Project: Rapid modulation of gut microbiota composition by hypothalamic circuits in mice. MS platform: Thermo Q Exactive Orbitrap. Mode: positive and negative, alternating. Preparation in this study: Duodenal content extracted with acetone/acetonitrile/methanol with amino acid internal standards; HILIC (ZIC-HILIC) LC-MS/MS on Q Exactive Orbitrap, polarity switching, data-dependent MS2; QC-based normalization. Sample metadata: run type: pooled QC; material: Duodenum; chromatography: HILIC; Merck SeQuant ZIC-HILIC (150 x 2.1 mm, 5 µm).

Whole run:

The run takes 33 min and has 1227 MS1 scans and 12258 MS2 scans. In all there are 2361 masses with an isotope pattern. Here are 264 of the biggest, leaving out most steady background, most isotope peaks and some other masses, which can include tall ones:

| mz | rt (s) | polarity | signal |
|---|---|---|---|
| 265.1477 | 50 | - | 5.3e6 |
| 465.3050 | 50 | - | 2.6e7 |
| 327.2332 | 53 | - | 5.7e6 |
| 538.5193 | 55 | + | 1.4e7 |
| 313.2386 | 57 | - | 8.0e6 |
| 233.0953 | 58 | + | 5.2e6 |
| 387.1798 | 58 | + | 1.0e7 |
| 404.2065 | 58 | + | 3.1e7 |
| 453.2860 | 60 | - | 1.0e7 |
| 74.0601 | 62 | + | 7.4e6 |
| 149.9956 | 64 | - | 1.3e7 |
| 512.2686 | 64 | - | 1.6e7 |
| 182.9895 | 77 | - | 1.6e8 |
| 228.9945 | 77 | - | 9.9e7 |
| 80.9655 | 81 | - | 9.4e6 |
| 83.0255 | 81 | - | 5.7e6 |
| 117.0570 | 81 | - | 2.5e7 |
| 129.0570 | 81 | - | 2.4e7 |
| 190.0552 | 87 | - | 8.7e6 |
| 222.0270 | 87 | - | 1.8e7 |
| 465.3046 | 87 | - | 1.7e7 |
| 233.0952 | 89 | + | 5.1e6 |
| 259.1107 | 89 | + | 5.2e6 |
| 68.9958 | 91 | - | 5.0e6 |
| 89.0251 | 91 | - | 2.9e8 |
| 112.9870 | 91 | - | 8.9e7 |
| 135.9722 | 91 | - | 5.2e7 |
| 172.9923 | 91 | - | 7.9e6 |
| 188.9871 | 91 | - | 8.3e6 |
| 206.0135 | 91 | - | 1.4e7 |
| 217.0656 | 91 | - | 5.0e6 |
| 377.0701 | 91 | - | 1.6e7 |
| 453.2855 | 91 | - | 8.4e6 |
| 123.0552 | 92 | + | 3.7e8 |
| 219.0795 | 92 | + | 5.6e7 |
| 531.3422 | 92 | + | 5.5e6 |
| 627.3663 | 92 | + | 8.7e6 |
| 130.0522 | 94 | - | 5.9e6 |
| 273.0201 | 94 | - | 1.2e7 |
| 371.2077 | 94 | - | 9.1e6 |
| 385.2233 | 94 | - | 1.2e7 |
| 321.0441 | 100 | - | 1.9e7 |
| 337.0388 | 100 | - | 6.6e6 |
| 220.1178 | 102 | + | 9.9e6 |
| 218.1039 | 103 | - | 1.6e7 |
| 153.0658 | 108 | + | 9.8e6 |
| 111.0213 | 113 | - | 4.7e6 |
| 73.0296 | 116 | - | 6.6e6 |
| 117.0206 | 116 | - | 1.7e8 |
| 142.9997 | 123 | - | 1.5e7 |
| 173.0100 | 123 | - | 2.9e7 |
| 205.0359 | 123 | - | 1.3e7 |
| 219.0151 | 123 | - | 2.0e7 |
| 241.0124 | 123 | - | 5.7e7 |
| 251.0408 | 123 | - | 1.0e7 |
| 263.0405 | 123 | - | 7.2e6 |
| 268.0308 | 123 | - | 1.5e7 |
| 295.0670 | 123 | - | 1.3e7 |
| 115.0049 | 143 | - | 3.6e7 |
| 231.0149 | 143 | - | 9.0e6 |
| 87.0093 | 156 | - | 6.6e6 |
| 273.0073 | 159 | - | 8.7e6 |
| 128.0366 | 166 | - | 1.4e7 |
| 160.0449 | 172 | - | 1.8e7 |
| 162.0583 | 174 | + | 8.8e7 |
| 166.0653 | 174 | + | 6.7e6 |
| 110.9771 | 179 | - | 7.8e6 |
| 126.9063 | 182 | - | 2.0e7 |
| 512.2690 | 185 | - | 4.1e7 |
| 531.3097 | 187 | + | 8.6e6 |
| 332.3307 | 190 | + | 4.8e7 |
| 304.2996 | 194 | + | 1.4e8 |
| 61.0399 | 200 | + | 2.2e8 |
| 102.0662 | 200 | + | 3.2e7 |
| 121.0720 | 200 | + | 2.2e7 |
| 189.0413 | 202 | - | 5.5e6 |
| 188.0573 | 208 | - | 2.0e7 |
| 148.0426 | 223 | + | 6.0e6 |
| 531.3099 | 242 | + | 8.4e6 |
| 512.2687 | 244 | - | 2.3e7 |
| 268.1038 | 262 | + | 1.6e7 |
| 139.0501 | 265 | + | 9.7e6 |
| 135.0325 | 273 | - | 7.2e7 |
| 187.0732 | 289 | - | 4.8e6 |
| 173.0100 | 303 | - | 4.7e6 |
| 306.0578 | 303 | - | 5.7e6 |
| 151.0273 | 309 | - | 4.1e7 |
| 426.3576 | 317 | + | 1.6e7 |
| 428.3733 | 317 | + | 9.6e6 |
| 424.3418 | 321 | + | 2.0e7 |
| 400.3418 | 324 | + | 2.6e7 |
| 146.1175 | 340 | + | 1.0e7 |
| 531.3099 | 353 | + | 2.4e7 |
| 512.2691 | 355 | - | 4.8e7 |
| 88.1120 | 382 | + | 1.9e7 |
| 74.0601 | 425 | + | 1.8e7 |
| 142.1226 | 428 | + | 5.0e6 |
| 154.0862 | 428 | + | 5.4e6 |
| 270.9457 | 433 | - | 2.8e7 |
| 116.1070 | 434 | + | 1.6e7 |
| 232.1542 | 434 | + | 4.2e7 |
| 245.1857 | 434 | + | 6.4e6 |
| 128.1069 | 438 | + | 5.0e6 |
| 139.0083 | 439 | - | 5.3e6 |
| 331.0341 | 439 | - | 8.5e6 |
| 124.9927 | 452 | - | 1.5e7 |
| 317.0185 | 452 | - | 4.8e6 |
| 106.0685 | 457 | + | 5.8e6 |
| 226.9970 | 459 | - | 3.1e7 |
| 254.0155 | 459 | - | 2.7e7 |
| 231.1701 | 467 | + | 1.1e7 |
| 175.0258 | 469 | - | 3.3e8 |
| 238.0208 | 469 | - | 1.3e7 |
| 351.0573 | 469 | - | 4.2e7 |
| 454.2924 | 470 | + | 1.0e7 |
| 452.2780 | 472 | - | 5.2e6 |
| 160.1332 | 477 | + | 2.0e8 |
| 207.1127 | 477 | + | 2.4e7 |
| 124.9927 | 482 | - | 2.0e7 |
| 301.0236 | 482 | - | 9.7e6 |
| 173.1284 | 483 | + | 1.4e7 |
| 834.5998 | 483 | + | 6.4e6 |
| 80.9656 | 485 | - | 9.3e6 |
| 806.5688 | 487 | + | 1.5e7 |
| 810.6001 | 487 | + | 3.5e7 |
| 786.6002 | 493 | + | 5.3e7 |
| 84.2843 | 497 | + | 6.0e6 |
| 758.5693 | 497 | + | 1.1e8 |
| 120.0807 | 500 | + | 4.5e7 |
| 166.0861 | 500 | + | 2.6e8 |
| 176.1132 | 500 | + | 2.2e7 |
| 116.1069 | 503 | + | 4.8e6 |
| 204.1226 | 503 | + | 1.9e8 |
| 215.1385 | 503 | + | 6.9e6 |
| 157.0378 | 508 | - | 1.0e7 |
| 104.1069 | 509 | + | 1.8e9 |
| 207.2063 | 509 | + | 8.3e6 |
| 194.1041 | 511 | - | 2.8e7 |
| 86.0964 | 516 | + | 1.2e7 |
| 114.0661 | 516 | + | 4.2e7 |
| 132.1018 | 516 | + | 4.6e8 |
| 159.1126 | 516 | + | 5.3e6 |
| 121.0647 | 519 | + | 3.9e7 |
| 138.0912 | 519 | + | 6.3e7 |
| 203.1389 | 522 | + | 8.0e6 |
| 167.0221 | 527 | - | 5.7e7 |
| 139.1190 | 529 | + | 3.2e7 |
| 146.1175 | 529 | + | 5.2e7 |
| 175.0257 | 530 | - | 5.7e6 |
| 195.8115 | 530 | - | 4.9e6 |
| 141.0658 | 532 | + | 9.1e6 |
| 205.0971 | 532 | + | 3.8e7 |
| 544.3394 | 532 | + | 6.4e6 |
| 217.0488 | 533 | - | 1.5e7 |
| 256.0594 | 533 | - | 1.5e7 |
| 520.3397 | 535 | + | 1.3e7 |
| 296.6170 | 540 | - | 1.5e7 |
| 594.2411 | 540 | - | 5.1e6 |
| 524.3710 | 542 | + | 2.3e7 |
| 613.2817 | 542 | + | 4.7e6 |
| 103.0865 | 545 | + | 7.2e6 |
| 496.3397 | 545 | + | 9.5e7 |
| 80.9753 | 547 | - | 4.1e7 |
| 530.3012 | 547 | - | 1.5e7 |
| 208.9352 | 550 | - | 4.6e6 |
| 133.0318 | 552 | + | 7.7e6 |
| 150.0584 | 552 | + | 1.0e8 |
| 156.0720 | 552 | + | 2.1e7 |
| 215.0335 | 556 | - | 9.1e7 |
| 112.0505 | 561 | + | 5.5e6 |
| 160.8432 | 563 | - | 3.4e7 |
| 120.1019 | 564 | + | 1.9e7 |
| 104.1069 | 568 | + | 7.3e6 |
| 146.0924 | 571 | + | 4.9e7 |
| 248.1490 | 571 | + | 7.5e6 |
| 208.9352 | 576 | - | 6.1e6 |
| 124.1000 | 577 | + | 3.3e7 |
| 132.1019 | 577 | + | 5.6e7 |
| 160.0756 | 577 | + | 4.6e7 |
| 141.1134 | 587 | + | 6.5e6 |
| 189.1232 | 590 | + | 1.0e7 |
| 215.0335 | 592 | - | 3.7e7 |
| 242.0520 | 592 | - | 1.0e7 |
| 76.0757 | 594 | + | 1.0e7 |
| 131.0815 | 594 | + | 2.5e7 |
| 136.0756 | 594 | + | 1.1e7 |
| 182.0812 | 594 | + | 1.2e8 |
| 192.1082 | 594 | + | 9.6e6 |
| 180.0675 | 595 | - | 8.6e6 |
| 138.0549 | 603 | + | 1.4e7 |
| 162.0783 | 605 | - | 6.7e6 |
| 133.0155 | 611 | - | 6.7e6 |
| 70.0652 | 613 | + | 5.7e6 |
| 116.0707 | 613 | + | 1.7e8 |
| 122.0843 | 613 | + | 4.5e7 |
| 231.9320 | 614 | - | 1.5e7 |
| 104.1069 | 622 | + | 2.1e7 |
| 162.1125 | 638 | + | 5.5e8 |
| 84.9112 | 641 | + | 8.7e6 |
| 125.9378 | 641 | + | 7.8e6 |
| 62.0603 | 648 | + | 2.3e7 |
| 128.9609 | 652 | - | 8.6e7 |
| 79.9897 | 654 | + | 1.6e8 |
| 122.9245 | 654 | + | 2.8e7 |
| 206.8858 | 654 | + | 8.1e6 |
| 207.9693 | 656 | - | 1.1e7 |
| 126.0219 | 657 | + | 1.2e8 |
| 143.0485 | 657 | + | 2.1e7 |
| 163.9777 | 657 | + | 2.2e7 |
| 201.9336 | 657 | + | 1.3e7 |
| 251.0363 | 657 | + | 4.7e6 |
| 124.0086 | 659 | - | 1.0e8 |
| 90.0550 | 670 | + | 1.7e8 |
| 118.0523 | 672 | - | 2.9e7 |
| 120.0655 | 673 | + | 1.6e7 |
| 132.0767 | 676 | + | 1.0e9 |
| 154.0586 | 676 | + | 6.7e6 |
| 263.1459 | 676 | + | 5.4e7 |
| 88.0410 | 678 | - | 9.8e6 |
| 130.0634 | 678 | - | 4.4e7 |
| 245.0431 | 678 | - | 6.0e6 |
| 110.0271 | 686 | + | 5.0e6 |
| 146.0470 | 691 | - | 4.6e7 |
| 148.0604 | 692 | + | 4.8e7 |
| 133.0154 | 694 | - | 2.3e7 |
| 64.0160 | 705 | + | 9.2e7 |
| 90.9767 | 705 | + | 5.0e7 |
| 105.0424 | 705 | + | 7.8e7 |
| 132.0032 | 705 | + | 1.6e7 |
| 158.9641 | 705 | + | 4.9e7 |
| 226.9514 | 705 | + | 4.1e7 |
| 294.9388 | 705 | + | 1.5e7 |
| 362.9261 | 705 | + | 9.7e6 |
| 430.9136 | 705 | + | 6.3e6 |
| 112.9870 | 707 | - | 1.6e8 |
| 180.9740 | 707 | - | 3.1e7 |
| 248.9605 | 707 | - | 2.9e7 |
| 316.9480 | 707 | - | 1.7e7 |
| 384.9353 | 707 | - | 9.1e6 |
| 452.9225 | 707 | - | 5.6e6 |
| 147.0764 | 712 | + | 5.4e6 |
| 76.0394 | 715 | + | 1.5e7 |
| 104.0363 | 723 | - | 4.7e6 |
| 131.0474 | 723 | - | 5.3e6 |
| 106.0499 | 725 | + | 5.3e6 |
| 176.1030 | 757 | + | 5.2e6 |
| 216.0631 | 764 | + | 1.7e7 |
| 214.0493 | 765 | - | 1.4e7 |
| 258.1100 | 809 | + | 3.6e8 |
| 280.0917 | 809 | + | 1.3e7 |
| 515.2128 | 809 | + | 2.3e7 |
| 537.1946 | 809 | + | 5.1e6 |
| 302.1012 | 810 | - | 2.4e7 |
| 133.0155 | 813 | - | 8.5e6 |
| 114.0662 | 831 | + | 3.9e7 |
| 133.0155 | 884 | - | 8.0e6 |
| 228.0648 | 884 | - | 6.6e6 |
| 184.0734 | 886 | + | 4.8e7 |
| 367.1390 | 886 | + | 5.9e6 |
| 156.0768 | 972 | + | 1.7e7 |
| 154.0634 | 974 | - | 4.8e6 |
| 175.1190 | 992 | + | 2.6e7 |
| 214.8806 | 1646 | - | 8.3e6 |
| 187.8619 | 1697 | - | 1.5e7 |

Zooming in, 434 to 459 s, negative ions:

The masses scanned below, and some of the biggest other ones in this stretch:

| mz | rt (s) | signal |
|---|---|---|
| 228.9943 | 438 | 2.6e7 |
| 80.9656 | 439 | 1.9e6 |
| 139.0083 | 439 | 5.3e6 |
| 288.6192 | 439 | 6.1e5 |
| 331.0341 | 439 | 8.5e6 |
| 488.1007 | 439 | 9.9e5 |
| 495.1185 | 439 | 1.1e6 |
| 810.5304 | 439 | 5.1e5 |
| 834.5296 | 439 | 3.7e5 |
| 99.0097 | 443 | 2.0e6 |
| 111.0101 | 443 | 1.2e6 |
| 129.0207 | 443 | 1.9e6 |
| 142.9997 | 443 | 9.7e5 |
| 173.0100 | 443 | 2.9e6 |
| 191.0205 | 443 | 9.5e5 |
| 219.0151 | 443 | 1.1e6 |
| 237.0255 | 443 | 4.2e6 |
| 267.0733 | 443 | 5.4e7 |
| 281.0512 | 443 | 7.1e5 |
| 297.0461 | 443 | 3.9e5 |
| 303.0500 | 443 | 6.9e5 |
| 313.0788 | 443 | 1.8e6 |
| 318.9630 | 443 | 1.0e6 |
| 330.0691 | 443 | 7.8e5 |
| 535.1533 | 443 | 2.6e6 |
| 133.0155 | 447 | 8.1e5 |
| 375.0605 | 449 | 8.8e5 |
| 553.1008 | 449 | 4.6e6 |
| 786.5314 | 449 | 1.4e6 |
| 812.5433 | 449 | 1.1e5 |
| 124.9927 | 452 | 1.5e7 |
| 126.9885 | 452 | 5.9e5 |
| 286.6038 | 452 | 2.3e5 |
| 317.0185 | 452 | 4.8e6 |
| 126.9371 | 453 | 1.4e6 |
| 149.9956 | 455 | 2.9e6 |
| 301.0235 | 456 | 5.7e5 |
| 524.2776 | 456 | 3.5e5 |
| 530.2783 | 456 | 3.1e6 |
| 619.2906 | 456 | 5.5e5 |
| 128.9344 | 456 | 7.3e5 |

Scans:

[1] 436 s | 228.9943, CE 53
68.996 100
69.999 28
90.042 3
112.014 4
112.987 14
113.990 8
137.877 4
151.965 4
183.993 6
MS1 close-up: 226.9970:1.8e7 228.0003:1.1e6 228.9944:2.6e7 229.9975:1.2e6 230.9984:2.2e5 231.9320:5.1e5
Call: Ion formula C4H3F6O4-; adduct and structure open. Class: Organooxygen compounds. This scan alone may not settle the call.
Assigned peaks:
68.996: CF3-

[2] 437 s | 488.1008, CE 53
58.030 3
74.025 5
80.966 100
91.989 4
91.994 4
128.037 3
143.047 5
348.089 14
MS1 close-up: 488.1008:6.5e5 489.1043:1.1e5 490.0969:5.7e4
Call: Not annotated.

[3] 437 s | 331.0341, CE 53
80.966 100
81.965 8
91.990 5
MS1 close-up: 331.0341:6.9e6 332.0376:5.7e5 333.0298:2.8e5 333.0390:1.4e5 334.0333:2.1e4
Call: Likely inorganic or metal-containing ion.

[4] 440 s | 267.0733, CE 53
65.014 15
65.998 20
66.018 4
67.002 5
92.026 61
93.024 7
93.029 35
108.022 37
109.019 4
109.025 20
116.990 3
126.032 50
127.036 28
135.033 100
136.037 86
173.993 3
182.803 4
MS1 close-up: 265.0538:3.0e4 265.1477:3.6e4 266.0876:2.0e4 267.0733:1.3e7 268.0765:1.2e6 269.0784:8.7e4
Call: [M-H]- of C10H12N4O5, probably Inosine, O=c1nc[nH]c2c1ncn2C1OC(CO)C(O)C1O.
Assigned peaks:
65.014: C3HN2-
65.998: C3NO-
92.026: C4H2N3-
108.022: C6H4O2-•
126.032: C6H6O3-•
135.033: C7H5NO2-•
Candidates for C10H12N4O5 [M-H]-, with the chance of each:
Inosine, O=c1nc[nH]c2c1ncn2C1OC(CO)C(O)C1O 0.72
2-(hydroxymethyl)-5-(7H-purin-6-yloxy)oxolane-3,4-diol, OCC1OC(Oc2ncnc3nc[nH]c23)C(O)C1O 0.04
not listed 0.24

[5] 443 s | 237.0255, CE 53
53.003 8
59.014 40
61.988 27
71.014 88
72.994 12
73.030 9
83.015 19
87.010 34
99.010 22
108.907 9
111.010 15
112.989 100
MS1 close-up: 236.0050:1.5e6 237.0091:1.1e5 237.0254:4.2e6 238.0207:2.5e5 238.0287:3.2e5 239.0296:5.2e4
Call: Best ion formula, uncertain: C7H9O9-. Another ion of the same compound would help confirm this.
Assigned peaks:
53.003: C3HO-
59.014: C2H3O2-
71.014: C3H3O2-
72.994: C2HO3-
73.030: C3H5O2-
83.015: C4H3O2-
87.010: C3H3O3-
99.010: C4H3O3-

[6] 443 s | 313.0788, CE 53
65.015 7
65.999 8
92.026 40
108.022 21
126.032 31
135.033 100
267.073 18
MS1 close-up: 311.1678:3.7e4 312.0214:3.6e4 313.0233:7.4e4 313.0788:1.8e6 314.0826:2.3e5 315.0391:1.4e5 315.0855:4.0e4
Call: Comes out with scan 4, and the two masses fit one molecule, C10H12N4O5, as [M-H]- there and [M+HCOO]- here. That would make the ion C11H13N4O7-.
Assigned peaks:
65.015: C3HN2-
65.999: C3NO-
92.026: C4H2N3-
108.022: C6H4O2-•
126.032: C6H6O3-•
135.033: C7H5NO2-•
267.073: C10H11N4O5- loss of CH2O2

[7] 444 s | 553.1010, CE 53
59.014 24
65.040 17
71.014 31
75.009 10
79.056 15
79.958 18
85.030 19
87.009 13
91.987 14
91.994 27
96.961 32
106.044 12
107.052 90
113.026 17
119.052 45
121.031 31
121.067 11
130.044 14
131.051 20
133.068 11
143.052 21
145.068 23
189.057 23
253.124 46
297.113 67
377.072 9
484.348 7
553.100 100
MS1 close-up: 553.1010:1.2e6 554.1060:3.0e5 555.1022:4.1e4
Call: C24H25O13S-; most likely C24H26O13S as [M-H]-. No structure assigned.
Assigned peaks:
59.014: C2H3O2-
65.040: C5H5-
71.014: C3H3O2-
75.009: C2H3O3-
79.056: C6H7-
85.030: C4H5O2-
87.009: C3H3O3-
96.961: HO4S-
131.051: C9H7O-
253.124: C17H17O2-
297.113: C18H17O4-
377.072: C14H17O12-
553.100: C24H25O13S- (precursor)

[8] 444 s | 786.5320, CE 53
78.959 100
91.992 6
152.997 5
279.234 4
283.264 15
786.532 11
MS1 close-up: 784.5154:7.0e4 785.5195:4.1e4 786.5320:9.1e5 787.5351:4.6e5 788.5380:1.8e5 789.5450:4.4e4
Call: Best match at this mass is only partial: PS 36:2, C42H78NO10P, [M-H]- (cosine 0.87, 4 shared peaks).

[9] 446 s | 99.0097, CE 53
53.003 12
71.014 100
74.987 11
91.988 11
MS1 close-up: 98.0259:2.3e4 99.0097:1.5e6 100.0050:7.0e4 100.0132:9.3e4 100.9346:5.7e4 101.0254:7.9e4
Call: Appears at about the same time as scan 5, whose fragments include this mass, so it may be a piece formed before the scan. Going by this scan only: Best ion formula, uncertain: C4H3O3-.
Assigned peaks:
53.003: C3HO- loss of CH2O2
71.014: C3H3O2- loss of CO

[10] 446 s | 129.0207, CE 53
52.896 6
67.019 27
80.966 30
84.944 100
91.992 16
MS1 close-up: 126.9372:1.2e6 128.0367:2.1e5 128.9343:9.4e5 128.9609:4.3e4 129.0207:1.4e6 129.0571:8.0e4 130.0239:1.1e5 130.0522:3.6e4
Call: Likely inorganic or metal-containing ion.

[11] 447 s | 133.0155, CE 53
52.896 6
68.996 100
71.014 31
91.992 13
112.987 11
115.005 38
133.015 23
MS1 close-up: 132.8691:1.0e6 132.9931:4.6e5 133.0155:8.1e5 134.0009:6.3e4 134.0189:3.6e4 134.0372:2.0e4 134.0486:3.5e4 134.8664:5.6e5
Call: Best ion formula, uncertain: C5HN4O-. This scan alone may not settle the call. The spectrum may be mixed.

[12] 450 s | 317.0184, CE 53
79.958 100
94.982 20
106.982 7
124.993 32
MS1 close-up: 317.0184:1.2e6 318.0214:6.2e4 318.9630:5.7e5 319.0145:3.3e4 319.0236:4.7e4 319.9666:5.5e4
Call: Likely inorganic or metal-containing ion.

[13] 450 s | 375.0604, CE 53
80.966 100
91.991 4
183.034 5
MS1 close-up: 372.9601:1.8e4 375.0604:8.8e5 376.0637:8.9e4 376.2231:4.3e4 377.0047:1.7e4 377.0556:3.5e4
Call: Best ion formula, uncertain: C11H19O12S-. This scan alone may not settle the call.
Assigned peaks:
80.966: HO3S-
183.034: C5H11O5S-

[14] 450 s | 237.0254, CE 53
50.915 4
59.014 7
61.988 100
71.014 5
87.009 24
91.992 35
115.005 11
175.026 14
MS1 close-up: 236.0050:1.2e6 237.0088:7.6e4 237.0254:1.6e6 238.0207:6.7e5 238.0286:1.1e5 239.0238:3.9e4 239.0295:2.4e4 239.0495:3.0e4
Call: Best ion formula, uncertain: C7H9O9-. Another ion of the same compound would help confirm this. Much of the strong signal is not assigned to this ion.

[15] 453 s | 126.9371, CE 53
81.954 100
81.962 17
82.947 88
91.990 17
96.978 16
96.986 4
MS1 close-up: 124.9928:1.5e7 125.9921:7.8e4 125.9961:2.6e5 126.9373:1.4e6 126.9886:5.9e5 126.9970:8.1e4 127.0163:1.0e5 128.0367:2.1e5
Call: Likely inorganic or metal-containing ion.

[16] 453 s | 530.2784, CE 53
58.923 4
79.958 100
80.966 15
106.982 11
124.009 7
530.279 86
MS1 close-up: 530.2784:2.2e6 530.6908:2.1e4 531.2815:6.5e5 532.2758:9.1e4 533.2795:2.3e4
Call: C26H44NO8S-; most likely C26H45NO8S as [M-H]-. No structure assigned. Class: Steroids and steroid derivatives.
Assigned peaks:
80.966: HO3S-
530.279: C26H44NO8S- (precursor)

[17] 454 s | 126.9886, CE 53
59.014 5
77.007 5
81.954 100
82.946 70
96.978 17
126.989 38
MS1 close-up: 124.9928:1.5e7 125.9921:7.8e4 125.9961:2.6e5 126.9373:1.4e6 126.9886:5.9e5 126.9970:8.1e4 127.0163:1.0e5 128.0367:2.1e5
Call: Likely inorganic or metal-containing ion. The spectrum may be mixed.

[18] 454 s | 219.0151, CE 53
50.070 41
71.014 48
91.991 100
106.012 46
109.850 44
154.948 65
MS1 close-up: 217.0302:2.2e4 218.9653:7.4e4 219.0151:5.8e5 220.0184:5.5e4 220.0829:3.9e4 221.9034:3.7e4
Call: Best ion formula, uncertain: C7H7O8-. Another ion of the same compound would help confirm this. Much of the strong signal is not assigned to this ion.

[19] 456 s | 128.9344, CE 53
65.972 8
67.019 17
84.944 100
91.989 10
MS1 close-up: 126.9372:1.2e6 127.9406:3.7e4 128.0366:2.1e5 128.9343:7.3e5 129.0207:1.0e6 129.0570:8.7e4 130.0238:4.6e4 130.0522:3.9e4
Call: Likely inorganic or metal-containing ion. The spectrum may be mixed.

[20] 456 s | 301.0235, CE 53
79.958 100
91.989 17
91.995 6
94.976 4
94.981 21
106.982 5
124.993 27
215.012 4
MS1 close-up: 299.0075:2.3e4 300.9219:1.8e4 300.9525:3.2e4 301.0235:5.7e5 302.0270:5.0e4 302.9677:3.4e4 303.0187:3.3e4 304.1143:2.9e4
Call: Ranked ion formulas (unconfirmed): C8H13O10S-, score 0.18.

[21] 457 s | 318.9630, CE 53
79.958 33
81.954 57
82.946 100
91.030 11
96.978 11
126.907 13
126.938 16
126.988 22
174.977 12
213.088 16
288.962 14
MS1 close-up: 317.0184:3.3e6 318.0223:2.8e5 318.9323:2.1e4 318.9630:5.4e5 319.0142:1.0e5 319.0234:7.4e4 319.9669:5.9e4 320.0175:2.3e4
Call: Likely inorganic or metal-containing ion.

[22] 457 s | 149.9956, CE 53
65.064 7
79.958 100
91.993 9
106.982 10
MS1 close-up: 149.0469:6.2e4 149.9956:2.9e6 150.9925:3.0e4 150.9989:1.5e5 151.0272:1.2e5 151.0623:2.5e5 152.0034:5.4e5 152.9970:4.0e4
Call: Likely inorganic or metal-containing ion.

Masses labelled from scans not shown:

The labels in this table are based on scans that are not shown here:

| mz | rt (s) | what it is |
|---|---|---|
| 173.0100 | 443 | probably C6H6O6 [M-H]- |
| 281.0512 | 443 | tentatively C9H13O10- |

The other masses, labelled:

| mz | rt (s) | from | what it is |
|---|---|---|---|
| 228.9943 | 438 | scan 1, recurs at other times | probably C4H3F6O4- (perhaps background, or a peak's tail) |
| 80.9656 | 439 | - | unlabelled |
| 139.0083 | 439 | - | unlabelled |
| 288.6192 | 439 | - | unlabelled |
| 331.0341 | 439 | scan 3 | probably an inorganic or metal-containing ion |
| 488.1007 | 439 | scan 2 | unlabelled |
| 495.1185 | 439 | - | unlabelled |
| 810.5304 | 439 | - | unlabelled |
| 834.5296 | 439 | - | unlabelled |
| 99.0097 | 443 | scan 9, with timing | C4H3O3-, probably an in-source fragment of the molecule that gives 237.0255 (tentatively C7H9O9-) |
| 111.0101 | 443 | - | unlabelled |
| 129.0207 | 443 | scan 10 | probably an inorganic or metal-containing ion |
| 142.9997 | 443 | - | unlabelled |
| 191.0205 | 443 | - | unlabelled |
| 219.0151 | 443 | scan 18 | tentatively C7H7O8- (the spectrum may be mixed) |
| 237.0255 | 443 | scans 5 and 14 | tentatively C7H9O9- |
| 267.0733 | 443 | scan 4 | likely Inosine, C10H12N4O5 [M-H]- |
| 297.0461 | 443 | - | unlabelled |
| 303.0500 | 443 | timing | probably [M+Cl]- of the molecule that gives 267.0733 (likely Inosine) |
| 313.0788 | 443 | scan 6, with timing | probably [M+HCOO]- of the molecule that gives 267.0733 (likely Inosine) |
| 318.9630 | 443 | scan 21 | probably an inorganic or metal-containing ion |
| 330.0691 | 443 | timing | probably [M+NO3]- of the molecule that gives 267.0733 (likely Inosine) |
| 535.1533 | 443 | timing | probably [2M-H]- of the molecule that gives 267.0733 (likely Inosine) |
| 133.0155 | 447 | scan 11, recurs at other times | tentatively C5HN4O- (the spectrum may be mixed) (perhaps background, or a peak's tail) |
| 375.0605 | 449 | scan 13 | tentatively C11H19O12S- |
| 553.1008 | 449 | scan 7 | probably C24H26O13S [M-H]- |
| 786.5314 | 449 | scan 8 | unlabelled |
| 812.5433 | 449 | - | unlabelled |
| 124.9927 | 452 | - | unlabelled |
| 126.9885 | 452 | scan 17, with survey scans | probably an isotope peak of 124.9927 |
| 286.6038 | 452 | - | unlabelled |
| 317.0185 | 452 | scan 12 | probably an inorganic or metal-containing ion |
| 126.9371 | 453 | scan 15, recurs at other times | probably an inorganic or metal-containing ion (perhaps background, or a peak's tail) |
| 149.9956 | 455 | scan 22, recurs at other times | probably an inorganic or metal-containing ion (perhaps background, or a peak's tail) |
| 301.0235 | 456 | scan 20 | unlabelled |
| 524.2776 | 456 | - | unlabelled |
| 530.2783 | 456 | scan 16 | probably C26H45NO8S [M-H]- |
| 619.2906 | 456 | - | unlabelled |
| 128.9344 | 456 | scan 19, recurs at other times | probably an inorganic or metal-containing ion (perhaps background, or a peak's tail) |

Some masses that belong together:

- At 443 s, 5 masses probably come from one molecule, likely Inosine (C10H12N4O5): 267.0733 [M-H]-, 313.0788 [M+HCOO]-, 303.0500 [M+Cl]-, 330.0691 [M+NO3]- and 535.1533 [2M-H]-.